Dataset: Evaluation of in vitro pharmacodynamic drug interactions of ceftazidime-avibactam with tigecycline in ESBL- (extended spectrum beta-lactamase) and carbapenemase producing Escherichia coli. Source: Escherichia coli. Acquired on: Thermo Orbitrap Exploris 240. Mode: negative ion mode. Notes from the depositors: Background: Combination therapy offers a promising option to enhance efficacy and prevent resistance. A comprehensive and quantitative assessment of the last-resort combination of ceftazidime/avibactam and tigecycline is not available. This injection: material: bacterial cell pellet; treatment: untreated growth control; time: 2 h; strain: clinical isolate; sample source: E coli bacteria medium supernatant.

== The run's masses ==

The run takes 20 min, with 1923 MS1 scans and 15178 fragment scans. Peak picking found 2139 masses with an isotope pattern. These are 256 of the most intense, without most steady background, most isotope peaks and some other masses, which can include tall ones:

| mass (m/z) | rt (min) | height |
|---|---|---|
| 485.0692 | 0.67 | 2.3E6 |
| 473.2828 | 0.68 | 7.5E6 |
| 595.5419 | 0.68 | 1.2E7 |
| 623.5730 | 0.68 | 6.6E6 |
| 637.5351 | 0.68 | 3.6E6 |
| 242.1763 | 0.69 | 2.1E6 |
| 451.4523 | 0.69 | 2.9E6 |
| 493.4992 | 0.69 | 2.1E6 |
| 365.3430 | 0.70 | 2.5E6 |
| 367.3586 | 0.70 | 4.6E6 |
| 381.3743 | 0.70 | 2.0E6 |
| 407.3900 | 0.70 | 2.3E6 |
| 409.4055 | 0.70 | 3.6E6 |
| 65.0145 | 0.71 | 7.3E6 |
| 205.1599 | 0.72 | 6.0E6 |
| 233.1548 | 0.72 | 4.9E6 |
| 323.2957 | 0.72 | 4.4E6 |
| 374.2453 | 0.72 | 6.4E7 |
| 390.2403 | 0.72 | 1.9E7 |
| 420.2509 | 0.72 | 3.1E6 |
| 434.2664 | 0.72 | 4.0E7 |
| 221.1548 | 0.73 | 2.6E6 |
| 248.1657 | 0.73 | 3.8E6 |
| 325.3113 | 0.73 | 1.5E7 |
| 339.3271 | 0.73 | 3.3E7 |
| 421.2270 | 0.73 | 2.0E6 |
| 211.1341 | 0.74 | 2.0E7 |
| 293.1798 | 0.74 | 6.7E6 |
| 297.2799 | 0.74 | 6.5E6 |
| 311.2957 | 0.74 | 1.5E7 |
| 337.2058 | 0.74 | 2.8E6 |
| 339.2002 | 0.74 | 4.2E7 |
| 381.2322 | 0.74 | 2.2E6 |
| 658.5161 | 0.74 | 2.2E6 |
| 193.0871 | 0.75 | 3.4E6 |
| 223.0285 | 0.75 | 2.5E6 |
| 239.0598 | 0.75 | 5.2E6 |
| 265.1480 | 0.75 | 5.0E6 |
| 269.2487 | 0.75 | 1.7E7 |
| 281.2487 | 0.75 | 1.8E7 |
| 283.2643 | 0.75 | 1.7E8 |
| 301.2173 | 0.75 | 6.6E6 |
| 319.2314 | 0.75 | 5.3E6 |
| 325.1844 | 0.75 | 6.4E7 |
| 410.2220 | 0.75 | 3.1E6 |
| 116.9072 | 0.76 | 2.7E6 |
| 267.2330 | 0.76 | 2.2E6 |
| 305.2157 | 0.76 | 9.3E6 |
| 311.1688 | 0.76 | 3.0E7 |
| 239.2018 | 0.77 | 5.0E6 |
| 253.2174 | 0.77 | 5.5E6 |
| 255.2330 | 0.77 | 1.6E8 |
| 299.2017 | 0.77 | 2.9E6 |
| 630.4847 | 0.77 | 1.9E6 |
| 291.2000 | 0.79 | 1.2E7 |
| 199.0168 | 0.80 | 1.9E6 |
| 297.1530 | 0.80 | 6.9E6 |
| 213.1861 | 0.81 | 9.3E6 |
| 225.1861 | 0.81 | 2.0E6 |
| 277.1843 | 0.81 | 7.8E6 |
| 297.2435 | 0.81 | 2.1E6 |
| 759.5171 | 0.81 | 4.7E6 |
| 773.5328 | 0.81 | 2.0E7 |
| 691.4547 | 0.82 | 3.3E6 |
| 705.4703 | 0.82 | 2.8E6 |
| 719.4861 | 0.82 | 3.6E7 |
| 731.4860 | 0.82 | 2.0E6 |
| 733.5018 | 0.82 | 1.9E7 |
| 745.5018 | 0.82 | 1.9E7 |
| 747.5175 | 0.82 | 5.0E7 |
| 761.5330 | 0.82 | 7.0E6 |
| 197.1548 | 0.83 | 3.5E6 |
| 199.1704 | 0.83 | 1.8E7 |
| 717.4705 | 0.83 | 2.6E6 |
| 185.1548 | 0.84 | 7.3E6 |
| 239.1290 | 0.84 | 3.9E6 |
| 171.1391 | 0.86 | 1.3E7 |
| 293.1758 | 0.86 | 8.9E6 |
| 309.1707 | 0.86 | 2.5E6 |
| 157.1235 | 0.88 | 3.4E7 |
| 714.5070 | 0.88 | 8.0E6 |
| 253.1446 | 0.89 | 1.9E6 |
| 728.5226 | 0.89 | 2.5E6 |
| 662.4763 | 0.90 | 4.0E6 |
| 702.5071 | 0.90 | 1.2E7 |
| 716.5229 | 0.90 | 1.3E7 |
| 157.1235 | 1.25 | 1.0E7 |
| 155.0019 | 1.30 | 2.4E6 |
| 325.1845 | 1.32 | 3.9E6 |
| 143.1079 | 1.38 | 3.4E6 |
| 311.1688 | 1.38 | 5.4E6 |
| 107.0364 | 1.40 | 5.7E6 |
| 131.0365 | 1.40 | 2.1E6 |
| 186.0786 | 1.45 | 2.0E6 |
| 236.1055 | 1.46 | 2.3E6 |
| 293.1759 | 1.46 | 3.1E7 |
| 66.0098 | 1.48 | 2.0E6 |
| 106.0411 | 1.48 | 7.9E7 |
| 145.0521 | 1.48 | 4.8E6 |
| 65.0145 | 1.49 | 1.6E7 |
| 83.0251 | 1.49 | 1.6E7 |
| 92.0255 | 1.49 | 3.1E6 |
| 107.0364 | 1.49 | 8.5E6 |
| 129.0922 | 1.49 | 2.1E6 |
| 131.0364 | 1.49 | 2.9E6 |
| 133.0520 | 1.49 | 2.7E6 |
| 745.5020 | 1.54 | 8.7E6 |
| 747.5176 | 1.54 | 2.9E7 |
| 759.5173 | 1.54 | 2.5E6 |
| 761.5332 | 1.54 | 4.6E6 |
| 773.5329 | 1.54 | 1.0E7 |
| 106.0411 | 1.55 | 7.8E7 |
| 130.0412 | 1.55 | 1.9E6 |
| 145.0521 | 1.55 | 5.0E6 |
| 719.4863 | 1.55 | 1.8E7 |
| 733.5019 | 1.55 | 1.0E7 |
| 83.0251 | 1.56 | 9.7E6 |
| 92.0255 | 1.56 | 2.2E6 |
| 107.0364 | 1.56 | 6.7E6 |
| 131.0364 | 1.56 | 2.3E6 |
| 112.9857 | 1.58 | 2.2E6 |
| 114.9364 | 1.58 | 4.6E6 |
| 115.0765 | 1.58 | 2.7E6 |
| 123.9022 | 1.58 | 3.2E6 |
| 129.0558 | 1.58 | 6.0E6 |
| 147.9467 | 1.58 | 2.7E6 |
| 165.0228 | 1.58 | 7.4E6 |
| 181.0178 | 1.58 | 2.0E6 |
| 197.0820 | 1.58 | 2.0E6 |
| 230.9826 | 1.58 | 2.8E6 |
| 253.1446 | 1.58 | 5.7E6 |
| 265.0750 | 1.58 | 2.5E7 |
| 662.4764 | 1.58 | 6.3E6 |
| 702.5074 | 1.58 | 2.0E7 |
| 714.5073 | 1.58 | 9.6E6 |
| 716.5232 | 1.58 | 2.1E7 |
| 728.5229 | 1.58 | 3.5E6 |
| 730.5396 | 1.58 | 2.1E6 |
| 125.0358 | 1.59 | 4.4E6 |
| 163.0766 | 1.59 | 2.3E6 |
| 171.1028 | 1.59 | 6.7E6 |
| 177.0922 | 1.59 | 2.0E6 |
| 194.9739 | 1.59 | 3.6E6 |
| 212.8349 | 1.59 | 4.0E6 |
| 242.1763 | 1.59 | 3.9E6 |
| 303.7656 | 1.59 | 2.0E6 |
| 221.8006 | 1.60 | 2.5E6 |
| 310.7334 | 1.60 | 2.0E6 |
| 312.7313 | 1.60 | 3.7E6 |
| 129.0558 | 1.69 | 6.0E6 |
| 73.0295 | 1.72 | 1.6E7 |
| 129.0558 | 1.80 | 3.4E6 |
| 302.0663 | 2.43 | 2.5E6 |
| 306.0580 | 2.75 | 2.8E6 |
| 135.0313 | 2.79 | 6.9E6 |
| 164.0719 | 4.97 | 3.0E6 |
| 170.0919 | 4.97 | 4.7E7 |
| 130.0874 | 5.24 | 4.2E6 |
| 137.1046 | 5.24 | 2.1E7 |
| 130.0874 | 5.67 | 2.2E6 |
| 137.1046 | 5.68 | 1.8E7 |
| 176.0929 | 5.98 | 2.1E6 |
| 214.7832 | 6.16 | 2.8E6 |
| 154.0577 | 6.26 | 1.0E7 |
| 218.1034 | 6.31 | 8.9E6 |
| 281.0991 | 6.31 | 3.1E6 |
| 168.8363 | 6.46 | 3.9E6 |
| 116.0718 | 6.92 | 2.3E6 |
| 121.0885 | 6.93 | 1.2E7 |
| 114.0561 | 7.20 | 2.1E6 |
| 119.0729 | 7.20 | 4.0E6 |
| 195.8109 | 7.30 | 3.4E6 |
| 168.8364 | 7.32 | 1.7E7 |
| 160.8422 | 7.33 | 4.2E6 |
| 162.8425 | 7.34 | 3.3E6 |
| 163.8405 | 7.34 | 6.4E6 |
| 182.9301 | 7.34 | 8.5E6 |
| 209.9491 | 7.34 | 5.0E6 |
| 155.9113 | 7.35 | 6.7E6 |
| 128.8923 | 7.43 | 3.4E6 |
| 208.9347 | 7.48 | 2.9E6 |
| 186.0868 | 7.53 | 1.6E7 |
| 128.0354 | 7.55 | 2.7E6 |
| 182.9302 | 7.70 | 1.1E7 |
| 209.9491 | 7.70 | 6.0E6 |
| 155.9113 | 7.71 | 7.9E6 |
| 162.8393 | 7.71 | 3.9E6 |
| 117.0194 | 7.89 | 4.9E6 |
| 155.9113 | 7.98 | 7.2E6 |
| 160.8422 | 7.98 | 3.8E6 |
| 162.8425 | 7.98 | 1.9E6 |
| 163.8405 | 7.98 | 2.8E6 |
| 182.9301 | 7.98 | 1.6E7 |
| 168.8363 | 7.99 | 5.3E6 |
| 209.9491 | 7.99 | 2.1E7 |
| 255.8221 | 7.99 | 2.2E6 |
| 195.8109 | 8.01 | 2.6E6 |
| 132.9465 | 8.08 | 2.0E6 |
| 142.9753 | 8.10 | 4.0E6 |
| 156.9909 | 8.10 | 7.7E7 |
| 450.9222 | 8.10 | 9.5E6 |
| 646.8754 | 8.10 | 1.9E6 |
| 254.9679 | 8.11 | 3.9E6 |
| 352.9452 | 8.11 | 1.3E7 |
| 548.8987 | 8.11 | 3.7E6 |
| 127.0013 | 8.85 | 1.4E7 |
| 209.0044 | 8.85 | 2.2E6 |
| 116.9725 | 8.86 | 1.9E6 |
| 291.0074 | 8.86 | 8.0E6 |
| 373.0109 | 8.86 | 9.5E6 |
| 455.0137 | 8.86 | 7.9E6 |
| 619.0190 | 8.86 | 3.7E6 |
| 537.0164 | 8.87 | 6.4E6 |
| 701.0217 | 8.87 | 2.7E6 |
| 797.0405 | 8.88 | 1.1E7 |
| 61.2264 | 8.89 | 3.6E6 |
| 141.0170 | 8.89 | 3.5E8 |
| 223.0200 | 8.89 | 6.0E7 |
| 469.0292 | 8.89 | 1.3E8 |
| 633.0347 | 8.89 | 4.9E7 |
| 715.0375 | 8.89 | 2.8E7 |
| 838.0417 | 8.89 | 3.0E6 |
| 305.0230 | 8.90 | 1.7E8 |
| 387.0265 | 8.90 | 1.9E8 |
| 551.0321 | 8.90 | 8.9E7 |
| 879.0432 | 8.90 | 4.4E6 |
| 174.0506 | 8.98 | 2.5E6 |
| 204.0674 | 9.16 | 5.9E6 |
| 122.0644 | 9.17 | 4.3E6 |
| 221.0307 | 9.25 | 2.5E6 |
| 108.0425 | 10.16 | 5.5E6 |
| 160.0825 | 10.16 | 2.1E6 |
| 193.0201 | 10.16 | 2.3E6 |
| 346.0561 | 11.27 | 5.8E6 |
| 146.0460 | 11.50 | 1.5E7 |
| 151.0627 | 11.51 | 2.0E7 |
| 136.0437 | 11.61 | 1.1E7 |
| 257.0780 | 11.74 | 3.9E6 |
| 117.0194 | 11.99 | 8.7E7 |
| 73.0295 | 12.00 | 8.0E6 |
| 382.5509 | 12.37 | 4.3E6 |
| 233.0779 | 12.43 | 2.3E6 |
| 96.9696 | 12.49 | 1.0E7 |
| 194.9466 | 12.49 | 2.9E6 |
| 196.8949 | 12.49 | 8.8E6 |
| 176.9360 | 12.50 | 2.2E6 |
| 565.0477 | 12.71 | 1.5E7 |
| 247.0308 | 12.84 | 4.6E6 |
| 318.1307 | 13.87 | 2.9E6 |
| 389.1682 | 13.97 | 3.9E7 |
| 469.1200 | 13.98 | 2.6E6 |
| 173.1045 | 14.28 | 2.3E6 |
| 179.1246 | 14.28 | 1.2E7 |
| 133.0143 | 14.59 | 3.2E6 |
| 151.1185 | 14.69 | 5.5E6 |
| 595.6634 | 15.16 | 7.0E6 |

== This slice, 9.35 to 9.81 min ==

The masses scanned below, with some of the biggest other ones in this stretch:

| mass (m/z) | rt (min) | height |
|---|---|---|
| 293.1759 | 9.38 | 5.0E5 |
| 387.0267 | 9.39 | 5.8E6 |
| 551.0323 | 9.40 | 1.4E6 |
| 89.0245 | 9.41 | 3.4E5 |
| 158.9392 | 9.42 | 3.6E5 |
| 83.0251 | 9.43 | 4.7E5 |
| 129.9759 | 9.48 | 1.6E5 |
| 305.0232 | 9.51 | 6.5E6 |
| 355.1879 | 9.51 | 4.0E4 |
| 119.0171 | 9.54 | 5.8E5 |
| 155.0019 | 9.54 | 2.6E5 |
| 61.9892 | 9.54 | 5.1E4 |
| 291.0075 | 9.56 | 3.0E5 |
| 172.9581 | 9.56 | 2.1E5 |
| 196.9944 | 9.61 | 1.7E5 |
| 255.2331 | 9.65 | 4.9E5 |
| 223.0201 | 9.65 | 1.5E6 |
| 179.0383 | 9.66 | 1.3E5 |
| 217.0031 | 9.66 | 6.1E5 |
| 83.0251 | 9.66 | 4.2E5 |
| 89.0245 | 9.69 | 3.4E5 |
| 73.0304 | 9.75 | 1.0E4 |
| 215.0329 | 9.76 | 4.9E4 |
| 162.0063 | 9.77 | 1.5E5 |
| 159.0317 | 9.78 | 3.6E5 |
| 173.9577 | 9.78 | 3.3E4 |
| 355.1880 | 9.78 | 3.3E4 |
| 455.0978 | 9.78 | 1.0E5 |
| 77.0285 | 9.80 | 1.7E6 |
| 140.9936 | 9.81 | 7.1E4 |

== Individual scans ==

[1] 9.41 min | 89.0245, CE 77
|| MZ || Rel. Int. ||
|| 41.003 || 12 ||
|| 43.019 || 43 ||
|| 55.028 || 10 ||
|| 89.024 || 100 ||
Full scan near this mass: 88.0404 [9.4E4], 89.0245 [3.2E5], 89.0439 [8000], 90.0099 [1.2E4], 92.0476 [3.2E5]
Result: Composition C3H5O3-; not identified further. Confidence 1.00.
Assigned peaks:
  41.003: C2HO- (CH4O2 lost)
  43.019: C2H3O- (CH2O2 lost)
  89.024: C3H5O3- precursor

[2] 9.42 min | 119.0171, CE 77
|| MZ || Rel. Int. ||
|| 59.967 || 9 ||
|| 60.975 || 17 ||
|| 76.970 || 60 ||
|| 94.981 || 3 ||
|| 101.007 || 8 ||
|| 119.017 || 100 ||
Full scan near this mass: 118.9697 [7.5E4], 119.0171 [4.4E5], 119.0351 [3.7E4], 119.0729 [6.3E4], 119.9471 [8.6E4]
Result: Tentative composition C4H7O2S-. Confidence 0.51.
Assigned peaks:
  60.975: CHOS- (C3H6O lost)
  76.970: CHO2S- (C3H6 lost)
  101.007: C4H5OS- (H2O lost)
  119.017: C4H7O2S- precursor

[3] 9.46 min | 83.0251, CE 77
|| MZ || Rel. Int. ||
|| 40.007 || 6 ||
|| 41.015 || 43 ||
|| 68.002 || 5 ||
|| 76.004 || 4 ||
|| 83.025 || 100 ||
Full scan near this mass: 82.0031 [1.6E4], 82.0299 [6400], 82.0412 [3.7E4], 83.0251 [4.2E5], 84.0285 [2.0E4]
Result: C3H3N2O-; most likely C3H4N2O as [M-H]-. No structure assigned. Confidence 0.99.
Possible structures for C3H4N2O [M-H]- (probability):
  0.43 N-cyanoacetamide, CC(=O)NC#N
  0.57 not listed
Assigned peaks:
  68.002: C2N2O-•
  83.025: C3H3N2O- precursor

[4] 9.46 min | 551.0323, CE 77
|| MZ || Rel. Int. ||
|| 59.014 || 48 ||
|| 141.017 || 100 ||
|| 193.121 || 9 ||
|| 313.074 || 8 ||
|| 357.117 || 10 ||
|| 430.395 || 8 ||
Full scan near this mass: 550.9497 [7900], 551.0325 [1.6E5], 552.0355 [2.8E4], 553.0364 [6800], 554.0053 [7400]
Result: Reads as salt cluster ion (C14H21O14Na6-). A better scan would help confirm this. Confidence 0.92.

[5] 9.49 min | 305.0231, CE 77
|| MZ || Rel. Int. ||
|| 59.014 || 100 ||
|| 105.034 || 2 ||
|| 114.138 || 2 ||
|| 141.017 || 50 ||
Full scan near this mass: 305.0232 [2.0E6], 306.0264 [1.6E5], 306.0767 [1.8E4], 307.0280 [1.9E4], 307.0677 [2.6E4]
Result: Reads as salt cluster ion (C8H12O8Na3-). A better scan would help confirm this. Confidence 0.95.

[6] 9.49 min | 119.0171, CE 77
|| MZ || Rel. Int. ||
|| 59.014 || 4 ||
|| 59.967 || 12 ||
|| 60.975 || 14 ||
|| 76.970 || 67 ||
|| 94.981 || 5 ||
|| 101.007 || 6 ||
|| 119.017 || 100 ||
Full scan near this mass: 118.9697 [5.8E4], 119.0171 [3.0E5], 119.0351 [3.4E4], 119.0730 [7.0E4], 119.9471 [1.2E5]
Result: Tentative composition C4H7O2S-. Confidence 0.51.
Assigned peaks:
  59.014: C2H3O2- (C2H4S lost)
  60.975: CHOS- (C3H6O lost)
  76.970: CHO2S- (C3H6 lost)
  101.007: C4H5OS- (H2O lost)
  119.017: C4H7O2S- precursor

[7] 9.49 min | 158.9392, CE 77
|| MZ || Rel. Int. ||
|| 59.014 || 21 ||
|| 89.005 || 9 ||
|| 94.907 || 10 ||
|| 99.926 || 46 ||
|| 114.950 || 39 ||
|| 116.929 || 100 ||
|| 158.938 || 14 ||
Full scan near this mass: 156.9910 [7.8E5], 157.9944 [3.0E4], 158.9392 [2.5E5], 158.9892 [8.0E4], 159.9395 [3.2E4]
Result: Likely inorganic or metal-containing ion. Confidence 0.80.

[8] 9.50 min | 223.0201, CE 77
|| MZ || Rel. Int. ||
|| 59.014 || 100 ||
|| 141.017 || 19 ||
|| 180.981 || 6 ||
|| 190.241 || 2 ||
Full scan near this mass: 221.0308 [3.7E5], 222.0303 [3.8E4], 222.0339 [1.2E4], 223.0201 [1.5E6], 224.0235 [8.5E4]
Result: Reads as salt cluster ion (C6H9O6Na2-). Confidence 0.97.

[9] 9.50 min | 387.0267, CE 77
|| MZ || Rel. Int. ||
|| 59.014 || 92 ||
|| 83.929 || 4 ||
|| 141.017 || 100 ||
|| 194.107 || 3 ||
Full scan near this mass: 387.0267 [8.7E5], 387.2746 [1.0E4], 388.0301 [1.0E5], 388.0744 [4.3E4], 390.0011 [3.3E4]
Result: Reads as salt cluster ion (C10H15O10Na4-). Confidence 0.87.

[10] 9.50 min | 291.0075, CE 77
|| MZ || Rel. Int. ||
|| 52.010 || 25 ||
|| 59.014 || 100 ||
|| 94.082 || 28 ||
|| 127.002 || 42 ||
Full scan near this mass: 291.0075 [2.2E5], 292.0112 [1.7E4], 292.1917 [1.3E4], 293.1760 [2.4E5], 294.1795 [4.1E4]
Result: Composition C7H14Cl2N2O4P-; not identified further. A better scan would help confirm this.

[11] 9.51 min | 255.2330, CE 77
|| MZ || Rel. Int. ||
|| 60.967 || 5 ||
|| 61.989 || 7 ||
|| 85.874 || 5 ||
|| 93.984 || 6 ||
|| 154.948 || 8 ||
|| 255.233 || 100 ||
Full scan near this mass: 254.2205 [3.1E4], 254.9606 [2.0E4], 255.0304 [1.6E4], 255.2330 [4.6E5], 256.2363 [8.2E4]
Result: Composition C16H31O2-; not identified further.

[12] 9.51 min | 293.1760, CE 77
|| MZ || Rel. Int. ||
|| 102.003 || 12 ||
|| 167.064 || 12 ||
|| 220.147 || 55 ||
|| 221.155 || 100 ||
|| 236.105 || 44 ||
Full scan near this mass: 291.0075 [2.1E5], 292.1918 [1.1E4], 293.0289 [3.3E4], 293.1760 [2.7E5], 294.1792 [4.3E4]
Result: Ranked ion formulas (unconfirmed): C17H25O4-, score 0.87. Top candidate: [M+CH3COO]- of C15H22O2.

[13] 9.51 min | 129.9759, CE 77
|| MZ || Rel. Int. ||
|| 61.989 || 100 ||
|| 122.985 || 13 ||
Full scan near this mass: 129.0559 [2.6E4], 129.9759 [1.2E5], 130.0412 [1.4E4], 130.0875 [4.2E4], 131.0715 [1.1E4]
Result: Reads as salt cluster ion (CHNO5Na-). A better scan would help confirm this. Confidence 0.95.

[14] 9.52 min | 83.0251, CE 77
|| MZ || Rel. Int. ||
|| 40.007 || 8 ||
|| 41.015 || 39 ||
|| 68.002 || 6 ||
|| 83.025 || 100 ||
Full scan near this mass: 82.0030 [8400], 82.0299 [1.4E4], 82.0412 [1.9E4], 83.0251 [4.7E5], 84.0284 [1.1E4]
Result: C3H3N2O-; most likely C3H4N2O as [M-H]-. No structure assigned. Confidence 0.99.
Possible structures for C3H4N2O [M-H]- (probability):
  0.43 N-cyanoacetamide, CC(=O)NC#N
  0.57 not listed
Assigned peaks:
  68.002: C2N2O-•
  83.025: C3H3N2O- precursor

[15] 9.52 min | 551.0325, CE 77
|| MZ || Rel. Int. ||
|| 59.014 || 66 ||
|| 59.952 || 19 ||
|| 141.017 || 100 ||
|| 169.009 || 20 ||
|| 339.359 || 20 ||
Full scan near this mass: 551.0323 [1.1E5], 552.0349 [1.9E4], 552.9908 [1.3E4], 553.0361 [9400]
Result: Reads as salt cluster ion (C14H21O14Na6-). A better scan would help confirm this. Confidence 0.92.

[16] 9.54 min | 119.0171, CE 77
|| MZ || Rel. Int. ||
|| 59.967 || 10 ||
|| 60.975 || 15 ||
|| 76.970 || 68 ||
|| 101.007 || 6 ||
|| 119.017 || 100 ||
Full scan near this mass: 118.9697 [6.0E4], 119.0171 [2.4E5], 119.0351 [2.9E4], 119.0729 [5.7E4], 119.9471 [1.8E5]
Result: Tentative composition C4H7O2S-. Confidence 0.51.
Assigned peaks:
  60.975: CHOS- (C3H6O lost)
  76.970: CHO2S- (C3H6 lost)
  101.007: C4H5OS- (H2O lost)
  119.017: C4H7O2S- precursor

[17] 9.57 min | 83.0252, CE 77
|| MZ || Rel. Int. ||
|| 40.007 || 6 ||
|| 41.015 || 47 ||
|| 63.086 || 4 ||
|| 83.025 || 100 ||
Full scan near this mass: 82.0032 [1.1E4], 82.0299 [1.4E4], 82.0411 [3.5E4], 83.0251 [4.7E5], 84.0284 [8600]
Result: Composition C3H3N2O-; not identified further. Confidence 1.00.
Possible structures for C3H4N2O [M-H]- (probability):
  0.10 1,3-Dihydroimidazol-2-one, O=c1[nH]cc[nH]1
  0.07 Cyanoacetamide, N#CCC(N)=O
  0.06 4H-1,3-oxazol-5-imine, N=C1CN=CO1
  0.77 not listed

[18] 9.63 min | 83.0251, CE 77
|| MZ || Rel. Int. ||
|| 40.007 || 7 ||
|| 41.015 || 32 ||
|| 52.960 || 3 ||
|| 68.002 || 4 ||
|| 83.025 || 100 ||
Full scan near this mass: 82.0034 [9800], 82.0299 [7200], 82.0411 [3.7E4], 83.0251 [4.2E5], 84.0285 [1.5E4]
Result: C3H3N2O-; most likely C3H4N2O as [M-H]-. No structure assigned. Confidence 0.99.
Possible structures for C3H4N2O [M-H]- (probability):
  0.43 N-cyanoacetamide, CC(=O)NC#N
  0.57 not listed
Assigned peaks:
  68.002: C2N2O-•
  83.025: C3H3N2O- precursor

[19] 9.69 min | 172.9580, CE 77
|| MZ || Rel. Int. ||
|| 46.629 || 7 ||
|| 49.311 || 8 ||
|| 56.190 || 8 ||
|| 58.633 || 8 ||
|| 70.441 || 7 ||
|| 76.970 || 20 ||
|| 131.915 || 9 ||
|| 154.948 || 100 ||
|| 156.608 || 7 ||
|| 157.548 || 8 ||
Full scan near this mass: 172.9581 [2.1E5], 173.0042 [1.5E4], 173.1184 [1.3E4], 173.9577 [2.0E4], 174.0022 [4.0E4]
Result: Composition C2H5O5S2-; not identified further. A better scan would help confirm this. Confidence 0.93.
Assigned peaks:
  76.970: CHO2S- (CH4O3S lost)
  154.948: C2H3O4S2- (H2O lost)

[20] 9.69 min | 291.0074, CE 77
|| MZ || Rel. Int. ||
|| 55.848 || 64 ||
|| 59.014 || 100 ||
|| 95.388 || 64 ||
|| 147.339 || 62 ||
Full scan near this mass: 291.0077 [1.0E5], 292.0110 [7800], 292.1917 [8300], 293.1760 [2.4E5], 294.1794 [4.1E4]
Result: Composition C7H14Cl2N2O4P-; not identified further. A better scan would help confirm this. Much of the strong signal is not assigned to this ion.

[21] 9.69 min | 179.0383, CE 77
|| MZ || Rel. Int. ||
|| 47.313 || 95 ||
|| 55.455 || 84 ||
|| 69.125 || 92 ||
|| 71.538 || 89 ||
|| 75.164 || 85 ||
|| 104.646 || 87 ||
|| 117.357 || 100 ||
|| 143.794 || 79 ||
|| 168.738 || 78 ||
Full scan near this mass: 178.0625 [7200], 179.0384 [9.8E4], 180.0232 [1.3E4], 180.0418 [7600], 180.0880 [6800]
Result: Tentative composition C6H11O4S-. A better scan would help confirm this. Much of the strong signal is not assigned to this ion.

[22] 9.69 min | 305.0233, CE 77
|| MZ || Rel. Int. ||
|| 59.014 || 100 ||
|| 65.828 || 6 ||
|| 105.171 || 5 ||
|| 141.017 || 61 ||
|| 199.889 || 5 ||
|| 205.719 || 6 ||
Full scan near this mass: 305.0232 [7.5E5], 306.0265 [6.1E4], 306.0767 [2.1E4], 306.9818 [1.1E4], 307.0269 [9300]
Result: Reads as salt cluster ion (C8H12O8Na3-). A better scan would help confirm this. Confidence 0.95.

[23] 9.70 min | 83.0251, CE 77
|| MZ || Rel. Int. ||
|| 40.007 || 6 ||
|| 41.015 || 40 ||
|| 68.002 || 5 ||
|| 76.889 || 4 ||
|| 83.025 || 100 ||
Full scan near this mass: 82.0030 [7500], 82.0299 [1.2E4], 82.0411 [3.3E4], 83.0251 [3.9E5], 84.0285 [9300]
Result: C3H3N2O-; most likely C3H4N2O as [M-H]-. No structure assigned. Confidence 0.99.
Possible structures for C3H4N2O [M-H]- (probability):
  0.43 N-cyanoacetamide, CC(=O)NC#N
  0.57 not listed
Assigned peaks:
  68.002: C2N2O-•
  83.025: C3H3N2O- precursor

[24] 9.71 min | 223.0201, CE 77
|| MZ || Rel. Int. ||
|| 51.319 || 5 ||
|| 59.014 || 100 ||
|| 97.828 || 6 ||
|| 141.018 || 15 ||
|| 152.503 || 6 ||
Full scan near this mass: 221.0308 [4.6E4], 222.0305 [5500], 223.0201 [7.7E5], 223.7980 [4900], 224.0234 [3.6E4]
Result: Reads as salt cluster ion (C6H9O6Na2-). Confidence 0.97.

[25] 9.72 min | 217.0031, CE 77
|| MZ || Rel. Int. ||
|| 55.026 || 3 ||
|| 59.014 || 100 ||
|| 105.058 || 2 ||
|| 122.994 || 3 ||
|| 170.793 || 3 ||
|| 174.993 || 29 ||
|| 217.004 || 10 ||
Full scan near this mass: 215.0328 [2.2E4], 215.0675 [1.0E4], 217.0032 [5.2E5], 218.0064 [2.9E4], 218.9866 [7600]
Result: Precursor loses C2H2O to 174.993. Ranked ion formulas (unconfirmed): C4H11O6P2-, score 0.39.

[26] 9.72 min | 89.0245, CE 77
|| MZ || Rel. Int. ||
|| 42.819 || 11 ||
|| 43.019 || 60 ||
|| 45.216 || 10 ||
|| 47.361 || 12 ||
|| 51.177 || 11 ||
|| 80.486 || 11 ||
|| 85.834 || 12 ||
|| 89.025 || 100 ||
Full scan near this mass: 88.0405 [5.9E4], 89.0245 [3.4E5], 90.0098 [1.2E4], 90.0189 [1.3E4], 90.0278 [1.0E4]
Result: Composition C3H5O3-; not identified further. A better scan would help confirm this.

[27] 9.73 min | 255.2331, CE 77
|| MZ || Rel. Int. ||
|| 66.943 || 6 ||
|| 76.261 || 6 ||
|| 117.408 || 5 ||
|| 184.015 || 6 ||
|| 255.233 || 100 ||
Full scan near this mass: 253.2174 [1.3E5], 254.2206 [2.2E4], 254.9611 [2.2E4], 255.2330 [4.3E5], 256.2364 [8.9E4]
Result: Tentative composition C16H31O2-. A better scan would help confirm this.

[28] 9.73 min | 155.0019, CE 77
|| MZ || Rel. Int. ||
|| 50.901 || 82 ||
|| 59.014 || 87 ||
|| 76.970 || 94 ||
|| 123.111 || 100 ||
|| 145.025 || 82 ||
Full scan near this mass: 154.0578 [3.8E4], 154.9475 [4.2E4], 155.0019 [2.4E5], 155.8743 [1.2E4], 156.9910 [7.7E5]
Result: Tentative composition C3H7O5S-. A better scan would help confirm this.

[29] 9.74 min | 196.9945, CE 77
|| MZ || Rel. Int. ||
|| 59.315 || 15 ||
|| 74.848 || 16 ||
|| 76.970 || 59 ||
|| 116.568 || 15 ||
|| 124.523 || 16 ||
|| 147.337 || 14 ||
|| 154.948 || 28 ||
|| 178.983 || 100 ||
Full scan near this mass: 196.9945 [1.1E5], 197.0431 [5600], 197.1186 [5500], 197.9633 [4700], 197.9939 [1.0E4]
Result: Likely inorganic or metal-containing ion. A better scan would help confirm this. Confidence 0.78.

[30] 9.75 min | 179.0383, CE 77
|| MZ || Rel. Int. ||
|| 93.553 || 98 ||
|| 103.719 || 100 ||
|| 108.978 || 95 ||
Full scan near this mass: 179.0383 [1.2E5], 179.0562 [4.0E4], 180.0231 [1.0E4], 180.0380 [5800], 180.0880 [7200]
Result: Tentative composition C6H11O4S-. A better scan would help confirm this. Much of the strong signal is not assigned to this ion.

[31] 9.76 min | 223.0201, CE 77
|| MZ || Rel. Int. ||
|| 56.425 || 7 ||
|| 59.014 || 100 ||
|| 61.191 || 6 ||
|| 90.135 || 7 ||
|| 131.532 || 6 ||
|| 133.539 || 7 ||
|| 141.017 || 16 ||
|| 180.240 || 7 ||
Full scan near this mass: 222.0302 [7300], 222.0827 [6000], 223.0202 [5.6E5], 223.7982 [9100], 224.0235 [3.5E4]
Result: Reads as salt cluster ion (C6H9O6Na2-). Confidence 0.97.

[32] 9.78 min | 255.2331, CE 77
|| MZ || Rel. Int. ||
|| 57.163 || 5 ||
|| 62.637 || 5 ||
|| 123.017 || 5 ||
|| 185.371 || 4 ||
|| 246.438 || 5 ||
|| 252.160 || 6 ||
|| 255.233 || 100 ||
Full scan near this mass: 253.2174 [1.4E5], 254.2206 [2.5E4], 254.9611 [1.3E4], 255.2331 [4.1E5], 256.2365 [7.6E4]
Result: Tentative composition C16H31O2-. A better scan would help confirm this.

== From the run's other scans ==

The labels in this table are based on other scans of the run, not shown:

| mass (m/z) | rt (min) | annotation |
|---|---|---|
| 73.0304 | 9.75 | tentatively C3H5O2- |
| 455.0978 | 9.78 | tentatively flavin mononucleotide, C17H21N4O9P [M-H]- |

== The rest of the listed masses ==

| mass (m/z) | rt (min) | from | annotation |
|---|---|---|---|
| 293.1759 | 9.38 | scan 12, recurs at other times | unlabelled (perhaps background, or a peak's tail) |
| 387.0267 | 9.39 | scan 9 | probably a salt cluster ion |
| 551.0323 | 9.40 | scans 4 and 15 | probably a salt cluster ion |
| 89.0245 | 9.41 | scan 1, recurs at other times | C3H5O3- (perhaps background, or a peak's tail) |
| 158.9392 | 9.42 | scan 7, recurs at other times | probably an inorganic or metal-containing ion (perhaps background, or a peak's tail) |
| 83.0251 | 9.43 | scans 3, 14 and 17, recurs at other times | probably C3H4N2O [M-H]- (perhaps background, or a peak's tail) |
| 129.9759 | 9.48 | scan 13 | probably a salt cluster ion |
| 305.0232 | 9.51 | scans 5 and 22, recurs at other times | probably a salt cluster ion (perhaps background, or a peak's tail) |
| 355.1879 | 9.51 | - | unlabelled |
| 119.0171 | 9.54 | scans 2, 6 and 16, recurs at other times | tentatively C4H7O2S- (perhaps background, or a peak's tail) |
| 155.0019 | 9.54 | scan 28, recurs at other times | tentatively C3H7O5S- (perhaps background, or a peak's tail) |
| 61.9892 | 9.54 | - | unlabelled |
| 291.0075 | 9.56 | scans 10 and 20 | probably C7H14Cl2N2O4P- |
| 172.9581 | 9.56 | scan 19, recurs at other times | probably C2H5O5S2- (perhaps background, or a peak's tail) |
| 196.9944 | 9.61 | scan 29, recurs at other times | probably an inorganic or metal-containing ion (perhaps background, or a peak's tail) |
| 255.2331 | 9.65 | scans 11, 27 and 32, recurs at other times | probably C16H31O2- (perhaps background, or a peak's tail) |
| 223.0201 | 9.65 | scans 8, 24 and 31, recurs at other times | probably a salt cluster ion (perhaps background, or a peak's tail) |
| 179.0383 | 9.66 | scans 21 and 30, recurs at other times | tentatively C6H11O4S- (the spectrum may be mixed) (perhaps background, or a peak's tail) |
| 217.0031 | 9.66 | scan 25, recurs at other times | unlabelled (perhaps background, or a peak's tail) |
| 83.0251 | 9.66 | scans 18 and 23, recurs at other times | probably C3H4N2O [M-H]- (perhaps background, or a peak's tail) |
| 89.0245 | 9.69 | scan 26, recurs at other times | probably C3H5O3- (perhaps background, or a peak's tail) |
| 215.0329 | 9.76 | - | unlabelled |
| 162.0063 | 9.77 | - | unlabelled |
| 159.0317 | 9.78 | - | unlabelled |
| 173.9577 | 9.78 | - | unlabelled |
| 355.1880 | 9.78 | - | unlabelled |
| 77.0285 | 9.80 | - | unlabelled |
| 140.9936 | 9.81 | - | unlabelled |